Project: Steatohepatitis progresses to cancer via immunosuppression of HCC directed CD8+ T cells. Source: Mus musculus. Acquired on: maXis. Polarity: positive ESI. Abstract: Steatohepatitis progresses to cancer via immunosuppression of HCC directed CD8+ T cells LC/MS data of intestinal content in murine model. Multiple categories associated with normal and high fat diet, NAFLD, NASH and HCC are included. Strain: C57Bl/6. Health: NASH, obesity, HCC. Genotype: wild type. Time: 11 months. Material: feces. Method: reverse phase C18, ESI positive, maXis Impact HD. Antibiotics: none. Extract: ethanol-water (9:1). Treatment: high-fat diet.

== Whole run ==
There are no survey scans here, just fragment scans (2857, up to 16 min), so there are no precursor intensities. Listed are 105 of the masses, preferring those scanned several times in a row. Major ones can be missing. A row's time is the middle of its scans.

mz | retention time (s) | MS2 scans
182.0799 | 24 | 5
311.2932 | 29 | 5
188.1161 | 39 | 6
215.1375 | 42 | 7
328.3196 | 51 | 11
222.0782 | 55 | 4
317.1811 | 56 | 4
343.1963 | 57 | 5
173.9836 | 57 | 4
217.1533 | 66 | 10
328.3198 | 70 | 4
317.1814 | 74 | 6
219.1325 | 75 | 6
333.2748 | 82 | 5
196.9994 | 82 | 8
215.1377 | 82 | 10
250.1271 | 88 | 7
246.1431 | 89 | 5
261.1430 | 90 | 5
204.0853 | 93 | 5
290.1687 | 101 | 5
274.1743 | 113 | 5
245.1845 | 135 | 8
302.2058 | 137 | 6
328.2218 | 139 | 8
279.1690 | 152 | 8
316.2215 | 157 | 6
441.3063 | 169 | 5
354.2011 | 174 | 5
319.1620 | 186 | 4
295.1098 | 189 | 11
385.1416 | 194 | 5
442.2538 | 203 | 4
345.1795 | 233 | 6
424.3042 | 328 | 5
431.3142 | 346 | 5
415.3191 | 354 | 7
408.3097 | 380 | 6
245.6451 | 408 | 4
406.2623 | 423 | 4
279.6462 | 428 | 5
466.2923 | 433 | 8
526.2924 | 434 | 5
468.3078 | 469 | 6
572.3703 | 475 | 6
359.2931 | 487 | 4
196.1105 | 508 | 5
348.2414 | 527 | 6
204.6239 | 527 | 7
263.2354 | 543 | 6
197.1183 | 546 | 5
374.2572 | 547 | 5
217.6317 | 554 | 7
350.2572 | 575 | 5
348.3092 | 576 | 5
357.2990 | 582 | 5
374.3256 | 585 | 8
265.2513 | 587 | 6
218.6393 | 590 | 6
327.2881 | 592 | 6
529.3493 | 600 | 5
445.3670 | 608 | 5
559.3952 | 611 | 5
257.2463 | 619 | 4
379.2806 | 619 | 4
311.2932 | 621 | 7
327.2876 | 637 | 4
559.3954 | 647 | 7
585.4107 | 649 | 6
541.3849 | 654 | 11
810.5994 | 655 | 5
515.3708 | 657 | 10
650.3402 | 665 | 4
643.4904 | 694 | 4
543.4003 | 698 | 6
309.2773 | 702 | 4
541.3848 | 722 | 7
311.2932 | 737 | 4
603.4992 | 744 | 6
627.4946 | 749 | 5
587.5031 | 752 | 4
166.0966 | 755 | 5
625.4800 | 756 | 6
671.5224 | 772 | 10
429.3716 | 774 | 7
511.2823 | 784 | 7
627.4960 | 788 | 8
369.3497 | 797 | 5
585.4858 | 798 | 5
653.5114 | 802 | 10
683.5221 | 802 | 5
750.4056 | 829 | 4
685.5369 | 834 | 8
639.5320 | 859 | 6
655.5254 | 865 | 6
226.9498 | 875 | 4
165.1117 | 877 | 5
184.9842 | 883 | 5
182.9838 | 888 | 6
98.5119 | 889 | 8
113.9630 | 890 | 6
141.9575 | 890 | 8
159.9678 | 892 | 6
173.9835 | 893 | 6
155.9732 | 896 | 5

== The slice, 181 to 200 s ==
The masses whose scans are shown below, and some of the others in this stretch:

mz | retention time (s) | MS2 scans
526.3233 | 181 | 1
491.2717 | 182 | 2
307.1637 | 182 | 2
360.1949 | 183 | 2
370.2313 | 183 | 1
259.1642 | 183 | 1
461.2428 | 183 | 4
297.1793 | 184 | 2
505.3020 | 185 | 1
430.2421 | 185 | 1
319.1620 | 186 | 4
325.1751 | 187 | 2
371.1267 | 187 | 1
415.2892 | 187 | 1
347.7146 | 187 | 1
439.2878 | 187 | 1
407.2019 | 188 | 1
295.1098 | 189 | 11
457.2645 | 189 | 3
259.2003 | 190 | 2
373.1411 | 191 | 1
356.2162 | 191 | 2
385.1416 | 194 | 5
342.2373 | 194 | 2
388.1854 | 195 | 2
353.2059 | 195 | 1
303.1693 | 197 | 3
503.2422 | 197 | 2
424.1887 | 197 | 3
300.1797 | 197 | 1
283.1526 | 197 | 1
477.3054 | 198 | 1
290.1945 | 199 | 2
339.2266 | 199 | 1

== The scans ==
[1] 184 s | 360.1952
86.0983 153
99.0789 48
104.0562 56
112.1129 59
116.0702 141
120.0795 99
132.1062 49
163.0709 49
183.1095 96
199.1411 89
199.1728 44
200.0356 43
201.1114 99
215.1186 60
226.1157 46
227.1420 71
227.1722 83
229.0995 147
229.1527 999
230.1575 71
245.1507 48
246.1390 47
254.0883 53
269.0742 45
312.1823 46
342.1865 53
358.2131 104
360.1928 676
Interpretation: Peaks explained: 229.1527 C11H21N2O3+, 229.0995 C10H17N2O2S+, 120.0795 C8H10N+, 116.0702 C5H10NO2+. Tentative composition C16H30N3O4S+.
Chance of each structure for C16H29N3O4S [M+H]+: 6% Met-Pro-Ile, CCC(C)C(NC(=O)C1CCCN1C(=O)C(N)CCSC)C(=O)O; 4% Met-Pro-Leu, CSCCC(N)C(=O)N1CCCC1C(=O)NC(CC(C)C)C(=O)O; 90% not listed

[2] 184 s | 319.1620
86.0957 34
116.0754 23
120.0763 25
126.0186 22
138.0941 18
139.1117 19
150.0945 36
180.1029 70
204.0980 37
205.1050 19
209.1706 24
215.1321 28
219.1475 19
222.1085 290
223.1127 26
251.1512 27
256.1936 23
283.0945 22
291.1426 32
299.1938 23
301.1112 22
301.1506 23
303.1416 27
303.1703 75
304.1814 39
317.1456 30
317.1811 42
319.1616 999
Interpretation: Tentative composition C17H23N2O4+. This scan alone may not settle the call.

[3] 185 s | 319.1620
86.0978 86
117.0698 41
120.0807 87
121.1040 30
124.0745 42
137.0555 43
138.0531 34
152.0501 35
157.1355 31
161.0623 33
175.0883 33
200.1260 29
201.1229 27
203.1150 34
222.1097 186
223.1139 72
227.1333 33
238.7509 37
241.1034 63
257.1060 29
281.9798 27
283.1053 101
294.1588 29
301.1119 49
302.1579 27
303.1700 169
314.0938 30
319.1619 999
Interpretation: Tentative composition C17H23N2O4+. This scan alone may not settle the call.

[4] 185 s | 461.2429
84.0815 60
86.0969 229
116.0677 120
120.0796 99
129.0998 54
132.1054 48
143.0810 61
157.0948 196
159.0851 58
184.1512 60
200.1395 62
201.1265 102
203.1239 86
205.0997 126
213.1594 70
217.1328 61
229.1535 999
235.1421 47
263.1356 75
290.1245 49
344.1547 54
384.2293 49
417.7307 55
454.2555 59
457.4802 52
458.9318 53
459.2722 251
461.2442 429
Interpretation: C20H37N4O6S+; most likely C20H36N4O6S as [M+H]+. No structure assigned. This scan alone may not settle the call.
Chance of each structure for C20H36N4O6S [M+H]+: 11% CCC(C)C(NC(=O)C1CCCN1C(=O)C(CCSC)NC(=O)C(N)C(C)O)C(=O)O (in silico); 5% CSCCC(NC(=O)C(N)C(C)O)C(=O)N1CCCC1C(=O)NC(CC(C)C)C(=O)O (in silico); 84% not listed

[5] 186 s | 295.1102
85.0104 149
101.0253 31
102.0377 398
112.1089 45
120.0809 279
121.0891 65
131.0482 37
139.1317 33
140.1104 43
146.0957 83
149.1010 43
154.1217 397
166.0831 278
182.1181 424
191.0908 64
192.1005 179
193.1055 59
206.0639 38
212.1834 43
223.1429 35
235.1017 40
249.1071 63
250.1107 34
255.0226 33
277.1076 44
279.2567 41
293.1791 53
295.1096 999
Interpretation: C14H19N2O3S+; most likely C14H18N2O3S as [M+H]+. No structure assigned.
Chance of each structure for C14H18N2O3S [M+H]+: 47% CC1NC(C(=O)NC(Cc2ccccc2)C(=O)O)CS1; 53% not listed

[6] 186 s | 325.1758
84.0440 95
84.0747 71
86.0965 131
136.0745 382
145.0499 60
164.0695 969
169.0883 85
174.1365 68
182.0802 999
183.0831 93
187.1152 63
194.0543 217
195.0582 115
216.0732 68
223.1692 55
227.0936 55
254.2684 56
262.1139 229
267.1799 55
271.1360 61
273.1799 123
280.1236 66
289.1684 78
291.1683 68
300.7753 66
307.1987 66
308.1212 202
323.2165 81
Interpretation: Tentative composition C16H25N2O5+. This ion alone may not settle the call.

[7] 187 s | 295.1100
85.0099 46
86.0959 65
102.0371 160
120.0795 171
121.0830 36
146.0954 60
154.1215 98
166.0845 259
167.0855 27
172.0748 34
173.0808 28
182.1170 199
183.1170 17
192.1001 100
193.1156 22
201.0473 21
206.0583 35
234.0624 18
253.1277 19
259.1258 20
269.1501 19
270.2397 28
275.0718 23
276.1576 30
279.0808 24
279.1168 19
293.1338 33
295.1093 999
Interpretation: C14H19N2O3S+; most likely C14H18N2O3S as [M+H]+. No structure assigned.
Chance of each structure for C14H18N2O3S [M+H]+: 47% CC1NC(C(=O)NC(Cc2ccccc2)C(=O)O)CS1; 53% not listed

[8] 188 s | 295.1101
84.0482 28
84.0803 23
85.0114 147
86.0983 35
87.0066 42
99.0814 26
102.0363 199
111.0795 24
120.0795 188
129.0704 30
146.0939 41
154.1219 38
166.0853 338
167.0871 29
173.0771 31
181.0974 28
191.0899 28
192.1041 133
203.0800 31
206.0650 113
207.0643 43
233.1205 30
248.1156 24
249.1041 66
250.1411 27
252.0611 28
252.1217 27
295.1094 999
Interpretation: Losses from the precursor: CH2O2 to 249.1041. C14H19N2O3S+; most likely C14H18N2O3S as [M+H]+. No structure assigned.
Chance of each structure for C14H18N2O3S [M+H]+: 47% CC1NC(C(=O)NC(Cc2ccccc2)C(=O)O)CS1; 53% not listed

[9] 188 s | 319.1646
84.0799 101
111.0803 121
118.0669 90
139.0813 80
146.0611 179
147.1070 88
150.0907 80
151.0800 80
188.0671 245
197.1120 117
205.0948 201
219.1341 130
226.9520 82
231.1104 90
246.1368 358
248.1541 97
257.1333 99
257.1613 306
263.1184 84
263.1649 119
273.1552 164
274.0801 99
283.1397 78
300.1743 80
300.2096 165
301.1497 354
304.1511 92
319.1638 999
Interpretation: Tentative composition C17H23N2O4+. This scan alone may not settle the call.

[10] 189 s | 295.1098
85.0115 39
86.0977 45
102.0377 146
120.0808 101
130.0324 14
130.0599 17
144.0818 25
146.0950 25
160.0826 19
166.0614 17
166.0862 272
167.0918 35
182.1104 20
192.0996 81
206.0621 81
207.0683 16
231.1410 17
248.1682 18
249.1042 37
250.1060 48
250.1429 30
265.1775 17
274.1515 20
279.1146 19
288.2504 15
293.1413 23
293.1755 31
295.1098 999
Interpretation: Losses from the precursor: CH2O2 to 249.1042. C14H19N2O3S+; most likely C14H18N2O3S as [M+H]+. No structure assigned. This scan alone may not settle the call.

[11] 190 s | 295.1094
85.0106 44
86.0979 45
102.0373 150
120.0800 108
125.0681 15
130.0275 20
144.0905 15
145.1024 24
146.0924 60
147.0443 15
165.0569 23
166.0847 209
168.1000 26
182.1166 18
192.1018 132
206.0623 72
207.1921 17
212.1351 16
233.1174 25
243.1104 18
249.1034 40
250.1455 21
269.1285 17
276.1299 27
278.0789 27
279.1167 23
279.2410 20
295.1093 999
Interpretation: Losses from the precursor: CH2O2 to 249.1034. Tentative composition C14H19N2O3S+. This scan alone may not settle the call.

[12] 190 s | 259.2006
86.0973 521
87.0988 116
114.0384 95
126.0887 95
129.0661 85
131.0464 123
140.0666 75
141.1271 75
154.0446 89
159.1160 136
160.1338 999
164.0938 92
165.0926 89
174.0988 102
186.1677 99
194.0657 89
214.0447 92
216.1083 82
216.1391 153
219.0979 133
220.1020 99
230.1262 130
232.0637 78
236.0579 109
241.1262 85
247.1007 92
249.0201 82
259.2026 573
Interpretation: C13H27N2O3+; most likely C13H26N2O3 as [M+H]+. No structure assigned. This scan alone may not settle the call.

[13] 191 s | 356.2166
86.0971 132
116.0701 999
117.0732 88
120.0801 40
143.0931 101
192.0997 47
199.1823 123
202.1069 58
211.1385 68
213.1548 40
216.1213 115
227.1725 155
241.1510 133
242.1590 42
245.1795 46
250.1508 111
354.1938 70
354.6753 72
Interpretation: Losses from the precursor: C5H7NO3 to 227.1725. C17H30N3O5+; most likely C17H29N3O5 as [M+H]+. No structure assigned. This scan alone may not settle the call.

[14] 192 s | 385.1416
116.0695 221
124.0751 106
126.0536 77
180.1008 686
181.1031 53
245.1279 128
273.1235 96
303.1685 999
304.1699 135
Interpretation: By mass alone: 116.0695 C5H10NO2+. Candidate ion formulas, none certain: C20H22ClN4O2+, score 0.20; C17H25N2O6S+, score 0.11. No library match.

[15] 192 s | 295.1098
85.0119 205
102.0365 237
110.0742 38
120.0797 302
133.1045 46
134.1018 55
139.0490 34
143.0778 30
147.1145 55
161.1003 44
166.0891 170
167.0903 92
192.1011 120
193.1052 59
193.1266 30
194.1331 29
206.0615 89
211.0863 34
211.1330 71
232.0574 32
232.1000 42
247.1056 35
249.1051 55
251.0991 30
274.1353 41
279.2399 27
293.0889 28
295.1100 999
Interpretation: Losses from the precursor: CH2O2 to 249.1051, CH4S to 247.1056. C14H19N2O3S+; most likely C14H18N2O3S as [M+H]+. No structure assigned. This scan alone may not settle the call.
Chance of each structure for C14H18N2O3S [M+H]+: 18% CC1NC(C(=O)NC(Cc2ccccc2)C(=O)O)CS1; 82% not listed

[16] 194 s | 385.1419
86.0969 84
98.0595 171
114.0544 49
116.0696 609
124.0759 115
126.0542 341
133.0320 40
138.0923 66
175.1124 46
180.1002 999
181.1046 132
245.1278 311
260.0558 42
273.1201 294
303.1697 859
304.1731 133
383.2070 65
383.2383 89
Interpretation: By mass alone: 138.0923 C8H12NO+, 116.0696 C5H10NO2+, 86.0969 C5H12N+. Candidate ion formulas, none certain: C17H25N2O6S+, score 0.09. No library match.

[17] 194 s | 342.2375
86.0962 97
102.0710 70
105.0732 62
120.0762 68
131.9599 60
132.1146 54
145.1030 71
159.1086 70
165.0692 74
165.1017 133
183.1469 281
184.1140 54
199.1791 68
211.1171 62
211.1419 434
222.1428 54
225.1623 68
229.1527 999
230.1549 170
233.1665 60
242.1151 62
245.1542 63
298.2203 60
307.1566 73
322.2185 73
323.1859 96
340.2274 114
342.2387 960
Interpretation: Assigned ions: 229.1527 C11H21N2O3+, 211.1419 C11H19N2O2+, 183.1469 C10H19N2O+. [M+H]+ of C17H31N3O4; probably diprotin A, CCC(C)C(N)C(=O)N1CCCC1C(=O)NC(C(=O)O)C(C)CC or a near isomer.
Chance of each structure for C17H31N3O4 [M+H]+: 43% diprotin A, CCC(C)C(N)C(=O)N1CCCC1C(=O)NC(C(=O)O)C(C)CC; 8% Leu-Pro-Ile, CCC(C)C(NC(=O)C1CCCN1C(=O)C(N)CC(C)C)C(=O)O; 5% CCC(C)C(NC(=O)C1CCCN1C(=O)C(N)C(C)(C)C)C(=O)O; 5% Ile-Pro-Leu, CCC(C)C(N)C(=O)N1CCCC1C(=O)NC(CC(C)C)C(=O)O; 39% not listed

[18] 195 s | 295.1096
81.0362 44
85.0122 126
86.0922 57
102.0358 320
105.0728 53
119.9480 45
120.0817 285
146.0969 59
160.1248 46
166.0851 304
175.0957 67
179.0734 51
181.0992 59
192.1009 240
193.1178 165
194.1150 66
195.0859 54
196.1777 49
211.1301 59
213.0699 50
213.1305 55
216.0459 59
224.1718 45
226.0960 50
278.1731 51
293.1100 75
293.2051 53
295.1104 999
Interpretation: Composition C14H19N2O3S+; not identified further. This scan alone may not settle the call.

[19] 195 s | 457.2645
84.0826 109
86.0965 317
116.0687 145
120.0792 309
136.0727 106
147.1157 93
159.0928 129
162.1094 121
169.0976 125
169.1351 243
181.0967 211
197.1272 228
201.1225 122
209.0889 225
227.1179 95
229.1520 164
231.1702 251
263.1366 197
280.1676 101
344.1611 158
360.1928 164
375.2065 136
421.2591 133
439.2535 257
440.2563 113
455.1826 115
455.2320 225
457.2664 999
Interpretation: Losses from the precursor: H2O to 439.2535. Tentative composition C21H37N4O7+. This scan alone may not settle the call.

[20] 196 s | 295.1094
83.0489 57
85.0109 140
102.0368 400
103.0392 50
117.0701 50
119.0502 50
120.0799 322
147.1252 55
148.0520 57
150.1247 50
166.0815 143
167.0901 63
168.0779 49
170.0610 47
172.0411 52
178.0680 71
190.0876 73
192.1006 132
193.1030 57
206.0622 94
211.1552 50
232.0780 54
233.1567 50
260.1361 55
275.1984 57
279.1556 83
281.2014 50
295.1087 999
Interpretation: C14H19N2O3S+; most likely C14H18N2O3S as [M+H]+. No structure assigned. This scan alone may not settle the call.
Chance of each structure for C14H18N2O3S [M+H]+: 16% CC1NC(C(=O)NC(Cc2ccccc2)C(=O)O)CS1; 84% not listed

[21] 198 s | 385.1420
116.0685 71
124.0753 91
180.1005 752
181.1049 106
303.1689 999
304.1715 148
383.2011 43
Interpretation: Tentative composition C16H26NaO9+. This ion alone may not settle the call. Much of the strong signal is not assigned to this ion.

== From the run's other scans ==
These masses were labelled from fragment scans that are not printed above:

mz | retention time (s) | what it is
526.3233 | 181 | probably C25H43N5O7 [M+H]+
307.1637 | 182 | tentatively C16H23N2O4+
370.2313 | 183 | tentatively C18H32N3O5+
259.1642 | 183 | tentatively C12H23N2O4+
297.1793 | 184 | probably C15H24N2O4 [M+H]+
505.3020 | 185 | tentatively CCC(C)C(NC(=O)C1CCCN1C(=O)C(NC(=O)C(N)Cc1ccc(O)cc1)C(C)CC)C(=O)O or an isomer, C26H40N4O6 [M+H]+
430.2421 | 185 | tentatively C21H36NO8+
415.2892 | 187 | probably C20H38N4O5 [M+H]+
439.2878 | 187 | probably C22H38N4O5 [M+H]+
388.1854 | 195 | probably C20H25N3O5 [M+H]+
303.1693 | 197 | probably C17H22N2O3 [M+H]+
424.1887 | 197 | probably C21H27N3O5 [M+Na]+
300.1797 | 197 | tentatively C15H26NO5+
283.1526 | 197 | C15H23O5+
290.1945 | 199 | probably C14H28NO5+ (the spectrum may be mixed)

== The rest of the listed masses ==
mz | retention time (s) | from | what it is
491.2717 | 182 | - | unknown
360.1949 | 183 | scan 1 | tentatively C16H30N3O4S+
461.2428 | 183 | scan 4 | probably C20H36N4O6S [M+H]+
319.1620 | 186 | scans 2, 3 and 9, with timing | tentatively C17H23N2O4+, though it may just be [M+Na]+ of the molecule that gives 297.1793 (C15H24N2O4)
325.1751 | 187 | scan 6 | tentatively C16H25N2O5+
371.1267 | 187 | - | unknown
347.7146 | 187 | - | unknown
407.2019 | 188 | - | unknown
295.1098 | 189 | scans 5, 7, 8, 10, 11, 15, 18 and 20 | probably C14H18N2O3S [M+H]+
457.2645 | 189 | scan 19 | tentatively C21H37N4O7+
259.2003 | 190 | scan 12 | probably C13H26N2O3 [M+H]+
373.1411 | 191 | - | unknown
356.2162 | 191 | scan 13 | probably C17H29N3O5 [M+H]+
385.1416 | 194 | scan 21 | tentatively C16H26NaO9+ (the spectrum may be mixed)
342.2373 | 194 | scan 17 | likely diprotin A or an isomer, C17H31N3O4 [M+H]+
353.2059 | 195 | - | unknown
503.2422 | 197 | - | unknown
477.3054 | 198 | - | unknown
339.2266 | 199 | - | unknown